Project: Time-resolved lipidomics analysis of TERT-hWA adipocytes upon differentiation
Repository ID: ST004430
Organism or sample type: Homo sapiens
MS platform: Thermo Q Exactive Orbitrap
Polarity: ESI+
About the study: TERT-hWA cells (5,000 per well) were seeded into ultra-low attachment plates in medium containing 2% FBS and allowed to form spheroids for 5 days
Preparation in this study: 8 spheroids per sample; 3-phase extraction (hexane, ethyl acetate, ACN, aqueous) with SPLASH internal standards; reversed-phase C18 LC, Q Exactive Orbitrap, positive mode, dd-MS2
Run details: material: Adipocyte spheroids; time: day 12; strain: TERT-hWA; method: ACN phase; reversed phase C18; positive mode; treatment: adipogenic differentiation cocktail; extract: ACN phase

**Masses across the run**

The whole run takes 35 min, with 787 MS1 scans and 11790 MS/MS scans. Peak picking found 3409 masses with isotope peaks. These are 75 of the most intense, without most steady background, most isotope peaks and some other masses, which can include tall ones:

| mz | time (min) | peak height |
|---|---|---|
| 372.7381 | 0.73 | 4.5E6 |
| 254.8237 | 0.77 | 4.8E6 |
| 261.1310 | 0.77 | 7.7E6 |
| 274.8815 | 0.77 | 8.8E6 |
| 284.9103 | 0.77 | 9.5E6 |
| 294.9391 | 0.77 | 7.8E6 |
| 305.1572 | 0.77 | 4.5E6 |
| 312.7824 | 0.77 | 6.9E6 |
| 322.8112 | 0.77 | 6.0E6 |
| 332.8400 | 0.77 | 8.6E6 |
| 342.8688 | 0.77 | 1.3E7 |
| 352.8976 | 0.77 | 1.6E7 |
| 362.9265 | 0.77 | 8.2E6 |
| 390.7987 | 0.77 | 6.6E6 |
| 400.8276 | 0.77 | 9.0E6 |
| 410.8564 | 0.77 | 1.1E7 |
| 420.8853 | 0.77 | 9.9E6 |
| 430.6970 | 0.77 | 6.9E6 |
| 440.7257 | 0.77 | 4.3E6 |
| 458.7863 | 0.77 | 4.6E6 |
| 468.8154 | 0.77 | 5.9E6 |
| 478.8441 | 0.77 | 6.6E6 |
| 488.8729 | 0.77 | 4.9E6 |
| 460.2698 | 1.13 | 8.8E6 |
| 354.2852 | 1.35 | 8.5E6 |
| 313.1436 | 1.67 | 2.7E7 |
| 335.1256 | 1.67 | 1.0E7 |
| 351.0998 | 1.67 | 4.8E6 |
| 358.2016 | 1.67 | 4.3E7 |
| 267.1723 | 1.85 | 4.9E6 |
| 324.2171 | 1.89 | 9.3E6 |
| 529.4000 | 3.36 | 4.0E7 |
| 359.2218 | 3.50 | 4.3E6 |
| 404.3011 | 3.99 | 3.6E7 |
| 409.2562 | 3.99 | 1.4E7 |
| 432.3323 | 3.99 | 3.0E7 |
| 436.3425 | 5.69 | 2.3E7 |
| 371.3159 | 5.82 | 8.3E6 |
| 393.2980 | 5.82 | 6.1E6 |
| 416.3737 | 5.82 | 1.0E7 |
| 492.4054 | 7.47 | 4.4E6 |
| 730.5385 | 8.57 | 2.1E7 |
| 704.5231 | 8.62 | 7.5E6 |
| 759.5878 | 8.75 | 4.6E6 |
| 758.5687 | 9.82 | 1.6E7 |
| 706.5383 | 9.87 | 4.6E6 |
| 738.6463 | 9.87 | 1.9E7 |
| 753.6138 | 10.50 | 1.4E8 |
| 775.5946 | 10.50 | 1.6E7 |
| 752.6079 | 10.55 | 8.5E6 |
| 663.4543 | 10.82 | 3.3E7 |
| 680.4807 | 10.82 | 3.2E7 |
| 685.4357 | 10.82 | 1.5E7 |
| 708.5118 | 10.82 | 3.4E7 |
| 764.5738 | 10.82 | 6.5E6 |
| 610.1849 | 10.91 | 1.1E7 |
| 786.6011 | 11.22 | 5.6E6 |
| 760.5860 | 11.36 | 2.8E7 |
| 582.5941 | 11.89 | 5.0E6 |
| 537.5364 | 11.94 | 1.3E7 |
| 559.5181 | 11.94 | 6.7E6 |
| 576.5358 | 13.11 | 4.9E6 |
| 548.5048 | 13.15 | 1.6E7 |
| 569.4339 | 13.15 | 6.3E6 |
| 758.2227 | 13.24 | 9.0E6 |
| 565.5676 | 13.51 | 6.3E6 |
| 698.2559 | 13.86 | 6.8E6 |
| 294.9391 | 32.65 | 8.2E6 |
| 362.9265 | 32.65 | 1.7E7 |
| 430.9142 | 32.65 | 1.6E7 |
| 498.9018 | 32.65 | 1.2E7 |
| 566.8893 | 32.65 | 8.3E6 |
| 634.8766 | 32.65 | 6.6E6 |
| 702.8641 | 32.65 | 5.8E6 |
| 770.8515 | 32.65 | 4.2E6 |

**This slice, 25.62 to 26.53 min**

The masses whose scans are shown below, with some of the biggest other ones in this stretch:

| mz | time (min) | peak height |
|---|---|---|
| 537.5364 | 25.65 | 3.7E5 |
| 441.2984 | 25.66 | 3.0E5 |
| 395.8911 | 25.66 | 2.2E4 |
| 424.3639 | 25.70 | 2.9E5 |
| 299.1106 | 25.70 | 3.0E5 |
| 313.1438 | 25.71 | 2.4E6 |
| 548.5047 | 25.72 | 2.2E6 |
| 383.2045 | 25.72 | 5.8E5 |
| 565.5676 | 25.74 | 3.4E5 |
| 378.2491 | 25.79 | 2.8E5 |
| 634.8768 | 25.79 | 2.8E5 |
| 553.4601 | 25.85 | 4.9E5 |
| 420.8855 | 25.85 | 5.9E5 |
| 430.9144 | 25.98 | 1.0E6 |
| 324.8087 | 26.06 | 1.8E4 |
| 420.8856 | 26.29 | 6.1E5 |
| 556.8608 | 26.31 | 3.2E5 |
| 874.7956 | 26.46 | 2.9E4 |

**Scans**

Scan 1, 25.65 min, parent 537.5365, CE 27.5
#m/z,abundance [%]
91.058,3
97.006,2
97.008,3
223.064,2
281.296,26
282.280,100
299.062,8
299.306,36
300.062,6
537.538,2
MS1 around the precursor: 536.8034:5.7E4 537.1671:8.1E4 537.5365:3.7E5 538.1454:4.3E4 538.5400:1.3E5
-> Best ion formula, uncertain: C34H69N2O2+. The call may need more than this one scan.
Fragment ions: 281.296 = C18H37N2+; 282.280 = C18H36NO+; 299.306 = C18H39N2O+; 537.538 = C34H69N2O2+ precursor
Candidates for C34H68N2O2 [M+H]+, with the chance of each: N-[2-(hexadecanoylamino)ethyl]hexadecanamide, CCCCCCCCCCCCCCCC(=O)NCCNC(=O)CCCCCCCCCCCCCCC (0.48); none of these (0.52)

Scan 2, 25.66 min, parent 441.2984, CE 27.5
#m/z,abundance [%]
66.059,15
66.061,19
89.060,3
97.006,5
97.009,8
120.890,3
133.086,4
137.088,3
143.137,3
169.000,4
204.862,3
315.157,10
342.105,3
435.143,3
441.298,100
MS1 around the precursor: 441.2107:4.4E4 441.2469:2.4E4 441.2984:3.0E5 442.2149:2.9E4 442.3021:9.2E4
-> Best ion formula, uncertain: C26H42NaO4+. A better scan would help confirm this.

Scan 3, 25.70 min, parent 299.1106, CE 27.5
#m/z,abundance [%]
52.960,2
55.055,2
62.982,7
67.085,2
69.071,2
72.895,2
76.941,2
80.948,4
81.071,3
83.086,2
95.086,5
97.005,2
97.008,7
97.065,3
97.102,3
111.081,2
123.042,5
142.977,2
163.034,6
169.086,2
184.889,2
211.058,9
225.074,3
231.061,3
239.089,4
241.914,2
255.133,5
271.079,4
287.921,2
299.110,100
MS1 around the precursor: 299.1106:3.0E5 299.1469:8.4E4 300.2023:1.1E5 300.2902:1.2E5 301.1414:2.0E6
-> [M+Na]+ of C12H20O7, probably Triethyl citrate, CCOC(=O)CC(O)(CC(=O)OCC)C(=O)OCC.
Fragment ions: 55.055 = C4H7+; 69.071 = C5H9+; 81.071 = C6H9+; 83.086 = C6H11+; 95.086 = C7H11+; 97.065 = C6H9O+; 97.102 = C7H13+; 111.081 = C7H11O+; 123.042 = C5H8NaO2+; 169.086 = C9H13O3+; 211.058 = C8H12NaO5+ (C4H8O2 lost); 225.074 = C9H14NaO5+ (C3H6O2 lost); 239.089 = C10H16NaO5+ (C2H4O2 lost); 271.079 = C10H16NaO7+ (C2H4 lost); 299.110 = C12H20NaO7+ precursor
Candidates for C12H20O7 [M+Na]+, with the chance of each: Triethyl citrate, CCOC(=O)CC(O)(CC(=O)OCC)C(=O)OCC (0.80); none of these (0.20)

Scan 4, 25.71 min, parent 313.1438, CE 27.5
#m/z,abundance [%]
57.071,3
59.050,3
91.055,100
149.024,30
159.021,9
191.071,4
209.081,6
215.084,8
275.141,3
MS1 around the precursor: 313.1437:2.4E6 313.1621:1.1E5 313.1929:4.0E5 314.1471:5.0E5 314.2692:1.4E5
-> Likely Benzyl butyl phthalate, CCCCOC(=O)c1ccccc1C(=O)OCc1ccccc1 or a close isomer (C19H20O4, [M+H]+). Class: Benzene and substituted derivatives.
Fragment ions: 91.055 = C7H7+; 149.024 = C8H5O3+; 191.071 = C11H11O3+; 209.081 = C11H13O4+

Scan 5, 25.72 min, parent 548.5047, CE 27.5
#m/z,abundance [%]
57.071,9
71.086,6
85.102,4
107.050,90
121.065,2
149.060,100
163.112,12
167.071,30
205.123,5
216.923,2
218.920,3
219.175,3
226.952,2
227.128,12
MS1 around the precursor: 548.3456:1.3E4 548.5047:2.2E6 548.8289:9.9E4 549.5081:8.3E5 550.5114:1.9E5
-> Likely Irganox 1076, CCCCCCCCCCCCCCCCCCOC(=O)CCc1cc(C(C)(C)C)c(O)c(C(C)(C)C)c1 or a close isomer (C35H62O3, [M+NH4]+). Class: Fatty Acyls.
Fragment ions: 57.071 = C4H9+; 71.086 = C5H11+; 85.102 = C6H13+; 107.050 = C7H7O+; 149.060 = C9H9O2+; 163.112 = C11H15O+; 167.071 = C9H11O3+; 205.123 = C13H17O2+

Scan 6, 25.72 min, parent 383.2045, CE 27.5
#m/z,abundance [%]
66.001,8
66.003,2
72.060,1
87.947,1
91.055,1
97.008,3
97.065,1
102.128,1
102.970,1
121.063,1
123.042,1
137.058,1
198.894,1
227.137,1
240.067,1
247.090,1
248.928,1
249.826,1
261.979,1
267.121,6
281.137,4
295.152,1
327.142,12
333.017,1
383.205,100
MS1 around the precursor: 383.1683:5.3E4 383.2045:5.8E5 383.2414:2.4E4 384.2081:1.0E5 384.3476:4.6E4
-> Likely Tributyl citrate, CCCCOC(=O)CC(O)(CC(=O)OCCCC)C(=O)OCCCC or a close isomer (C18H32O7, [M+Na]+). Class: Carboxylic acids and derivatives.
Fragment ions: 91.055 = C7H7+; 97.065 = C6H9O+; 121.063 = C6H10NaO+; 123.042 = C5H8NaO2+; 137.058 = C6H10NaO2+; 267.121 = C12H20NaO5+; 281.137 = C13H22NaO5+; 295.152 = C14H24NaO5+ (C4H8O2 lost); 327.142 = C14H24NaO7+ (C4H8 lost); 383.205 = C18H32NaO7+ precursor
Candidates for C18H32O7 [M+Na]+, with the chance of each: Tributyl citrate, CCCCOC(=O)CC(O)(CC(=O)OCCCC)C(=O)OCCCC (0.32); tris(2-methylpropyl) 2-hydroxypropane-1,2,3-tricarboxylate, CC(C)COC(=O)CC(O)(CC(=O)OCC(C)C)C(=O)OCC(C)C (0.14); dibutyl 2-(1-butylperoxyethenyl)-2-hydroxybutanedioate, C=C(OOCCCC)C(O)(CC(=O)OCCCC)C(=O)OCCCC (0.05); none of these (0.49)

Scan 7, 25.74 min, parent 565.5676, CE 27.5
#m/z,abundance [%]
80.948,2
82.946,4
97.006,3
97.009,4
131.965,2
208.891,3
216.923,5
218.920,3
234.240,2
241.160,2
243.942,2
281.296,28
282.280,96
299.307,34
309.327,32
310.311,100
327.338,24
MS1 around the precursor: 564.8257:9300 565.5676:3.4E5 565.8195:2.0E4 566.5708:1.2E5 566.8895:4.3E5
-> Likely N-[2-(hexadecanoylamino)ethyl]octadecanamide, CCCCCCCCCCCCCCCCCC(=O)NCCNC(=O)CCCCCCCCCCCCCCC or a close isomer (C36H72N2O2, [M+H]+). Class: Fatty Acyls.
Fragment ions: 281.296 = C18H37N2+; 282.280 = C18H36NO+; 299.307 = C18H39N2O+; 309.327 = C20H41N2+; 310.311 = C20H40NO+; 327.338 = C20H43N2O+

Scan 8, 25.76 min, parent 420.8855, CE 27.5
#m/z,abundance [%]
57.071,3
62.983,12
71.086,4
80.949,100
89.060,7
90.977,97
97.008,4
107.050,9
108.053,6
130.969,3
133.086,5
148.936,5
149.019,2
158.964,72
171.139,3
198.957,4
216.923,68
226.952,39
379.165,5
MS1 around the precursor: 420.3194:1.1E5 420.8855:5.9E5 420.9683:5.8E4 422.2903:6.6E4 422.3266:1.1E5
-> Likely inorganic or metal-containing ion.

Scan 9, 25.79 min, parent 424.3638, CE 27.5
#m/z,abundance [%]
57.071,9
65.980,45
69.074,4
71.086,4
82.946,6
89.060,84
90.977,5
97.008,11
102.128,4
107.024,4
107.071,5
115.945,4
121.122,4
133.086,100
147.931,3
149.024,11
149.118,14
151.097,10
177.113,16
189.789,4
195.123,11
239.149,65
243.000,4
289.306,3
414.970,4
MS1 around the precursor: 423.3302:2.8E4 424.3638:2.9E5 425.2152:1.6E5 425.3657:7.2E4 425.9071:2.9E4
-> Likely Laureth-5, CCCCCCCCCCCCOCCOCCOCCOCCOCCO or a close isomer (C22H46O6, [M+NH4]+). Class: Organooxygen compounds.
Fragment ions: 57.071 = C4H9+; 107.071 = C4H11O3+; 149.118 = C7H17O3+; 151.097 = C6H15O4+; 195.123 = C8H19O5+; 239.149 = C10H23O6+
Candidates for C22H46O6 [M+NH4]+, with the chance of each: Laureth-5, CCCCCCCCCCCCOCCOCCOCCOCCOCCO (0.47); CCCCCCCCCCC(C)OCCOCCOCCOCCOCCO (0.17); CCCCCCCCCC(CC)OCCOCCOCCOCCOCCO (0.09); CCCCCCCC(CCCC)OCCOCCOCCOCCOCCO (0.04); none of these (0.23)

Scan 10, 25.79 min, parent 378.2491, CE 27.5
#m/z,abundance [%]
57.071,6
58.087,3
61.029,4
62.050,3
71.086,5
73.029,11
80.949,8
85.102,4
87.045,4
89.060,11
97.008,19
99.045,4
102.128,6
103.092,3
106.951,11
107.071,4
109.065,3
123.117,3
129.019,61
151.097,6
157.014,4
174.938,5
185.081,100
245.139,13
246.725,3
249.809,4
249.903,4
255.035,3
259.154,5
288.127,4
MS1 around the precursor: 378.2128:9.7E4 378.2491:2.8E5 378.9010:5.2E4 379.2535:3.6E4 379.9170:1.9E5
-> [M+NH4]+ of C18H32O7, probably Tributyl citrate, CCCCOC(=O)CC(O)(CC(=O)OCCCC)C(=O)OCCCC.
Fragment ions: 57.071 = C4H9+; 61.029 = C2H5O2+; 71.086 = C5H11+; 73.029 = C3H5O2+; 85.102 = C6H13+; 87.045 = C4H7O2+; 89.060 = C4H9O2+; 129.019 = C5H5O4+; 151.097 = C6H15O4+; 157.014 = C6H5O5+; 185.081 = C9H13O4+; 245.139 = C12H21O5+; 259.154 = C13H23O5+
Candidates for C18H32O7 [M+NH4]+, with the chance of each: Tributyl citrate, CCCCOC(=O)CC(O)(CC(=O)OCCCC)C(=O)OCCCC (0.78); tris(2-methylpropyl) 2-hydroxypropane-1,2,3-tricarboxylate, CC(C)COC(=O)CC(O)(CC(=O)OCC(C)C)C(=O)OCC(C)C (0.05); none of these (0.17)

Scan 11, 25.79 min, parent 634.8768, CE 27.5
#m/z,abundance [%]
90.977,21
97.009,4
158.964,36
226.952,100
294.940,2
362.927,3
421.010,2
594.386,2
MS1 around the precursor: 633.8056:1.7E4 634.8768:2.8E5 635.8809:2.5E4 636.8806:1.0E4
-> Likely salt cluster ion.

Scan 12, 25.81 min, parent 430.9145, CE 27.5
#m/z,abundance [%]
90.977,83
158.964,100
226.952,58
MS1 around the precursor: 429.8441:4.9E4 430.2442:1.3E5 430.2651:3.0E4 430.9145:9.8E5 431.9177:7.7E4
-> Likely salt cluster ion.

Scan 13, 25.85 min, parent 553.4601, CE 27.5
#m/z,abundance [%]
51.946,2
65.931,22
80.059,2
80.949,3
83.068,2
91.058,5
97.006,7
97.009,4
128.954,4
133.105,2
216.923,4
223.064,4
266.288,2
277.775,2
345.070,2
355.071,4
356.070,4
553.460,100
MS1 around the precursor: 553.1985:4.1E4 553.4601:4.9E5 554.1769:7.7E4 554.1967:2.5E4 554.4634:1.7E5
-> Composition C35H62NaO3+; not identified further. This ion alone may not settle the call.

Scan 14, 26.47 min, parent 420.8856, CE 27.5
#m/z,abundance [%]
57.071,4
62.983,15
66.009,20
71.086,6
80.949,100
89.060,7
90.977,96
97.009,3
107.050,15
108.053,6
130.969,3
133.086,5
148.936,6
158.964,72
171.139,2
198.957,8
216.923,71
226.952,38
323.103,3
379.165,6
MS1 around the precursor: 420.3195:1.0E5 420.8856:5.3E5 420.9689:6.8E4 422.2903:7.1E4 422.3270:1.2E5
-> Likely inorganic or metal-containing ion.

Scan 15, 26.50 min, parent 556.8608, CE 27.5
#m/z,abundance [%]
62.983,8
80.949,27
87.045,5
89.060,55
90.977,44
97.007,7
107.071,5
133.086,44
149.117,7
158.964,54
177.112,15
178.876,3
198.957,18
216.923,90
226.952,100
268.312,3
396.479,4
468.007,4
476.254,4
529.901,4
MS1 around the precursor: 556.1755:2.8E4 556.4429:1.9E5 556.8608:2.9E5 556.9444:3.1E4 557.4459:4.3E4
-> Likely inorganic or metal-containing ion.

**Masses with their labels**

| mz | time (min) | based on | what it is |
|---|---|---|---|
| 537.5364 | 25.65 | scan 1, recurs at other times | tentatively C34H69N2O2+ (perhaps background, or a peak's tail) |
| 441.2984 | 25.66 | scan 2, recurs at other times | tentatively C26H42NaO4+ (perhaps background, or a peak's tail) |
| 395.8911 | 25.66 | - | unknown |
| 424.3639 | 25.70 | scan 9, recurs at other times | likely Laureth-5 or an isomer, C22H46O6 [M+NH4]+, usually a lab contaminant (perhaps background, or a peak's tail) |
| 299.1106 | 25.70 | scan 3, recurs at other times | likely Triethyl citrate, C12H20O7 [M+Na]+, usually a lab contaminant (perhaps background, or a peak's tail) |
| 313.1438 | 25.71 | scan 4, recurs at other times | likely Benzyl butyl phthalate or an isomer, C19H20O4 [M+H]+, usually a lab contaminant (perhaps background, or a peak's tail) |
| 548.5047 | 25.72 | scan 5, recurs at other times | likely Irganox 1076 or an isomer, C35H62O3 [M+NH4]+, usually a lab contaminant (perhaps background, or a peak's tail) |
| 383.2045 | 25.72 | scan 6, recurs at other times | likely Tributyl citrate or an isomer, C18H32O7 [M+Na]+, usually a lab contaminant (perhaps background, or a peak's tail) |
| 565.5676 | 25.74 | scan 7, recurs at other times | likely N-[2-(hexadecanoylamino)ethyl]octadecanamide or an isomer, C36H72N2O2 [M+H]+, usually a lab contaminant (perhaps background, or a peak's tail) |
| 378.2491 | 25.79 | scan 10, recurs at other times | likely Tributyl citrate, C18H32O7 [M+NH4]+, usually a lab contaminant (perhaps background, or a peak's tail) |
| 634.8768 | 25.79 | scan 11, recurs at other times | probably a salt cluster ion (perhaps background, or a peak's tail) |
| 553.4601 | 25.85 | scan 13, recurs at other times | probably C35H62NaO3+ (perhaps background, or a peak's tail) |
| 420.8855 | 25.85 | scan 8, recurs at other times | probably an inorganic or metal-containing ion (perhaps background, or a peak's tail) |
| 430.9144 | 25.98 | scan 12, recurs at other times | probably a salt cluster ion (perhaps background, or a peak's tail) |
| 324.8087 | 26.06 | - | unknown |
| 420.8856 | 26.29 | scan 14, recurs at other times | probably an inorganic or metal-containing ion (perhaps background, or a peak's tail) |
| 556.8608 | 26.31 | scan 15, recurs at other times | probably an inorganic or metal-containing ion (perhaps background, or a peak's tail) |
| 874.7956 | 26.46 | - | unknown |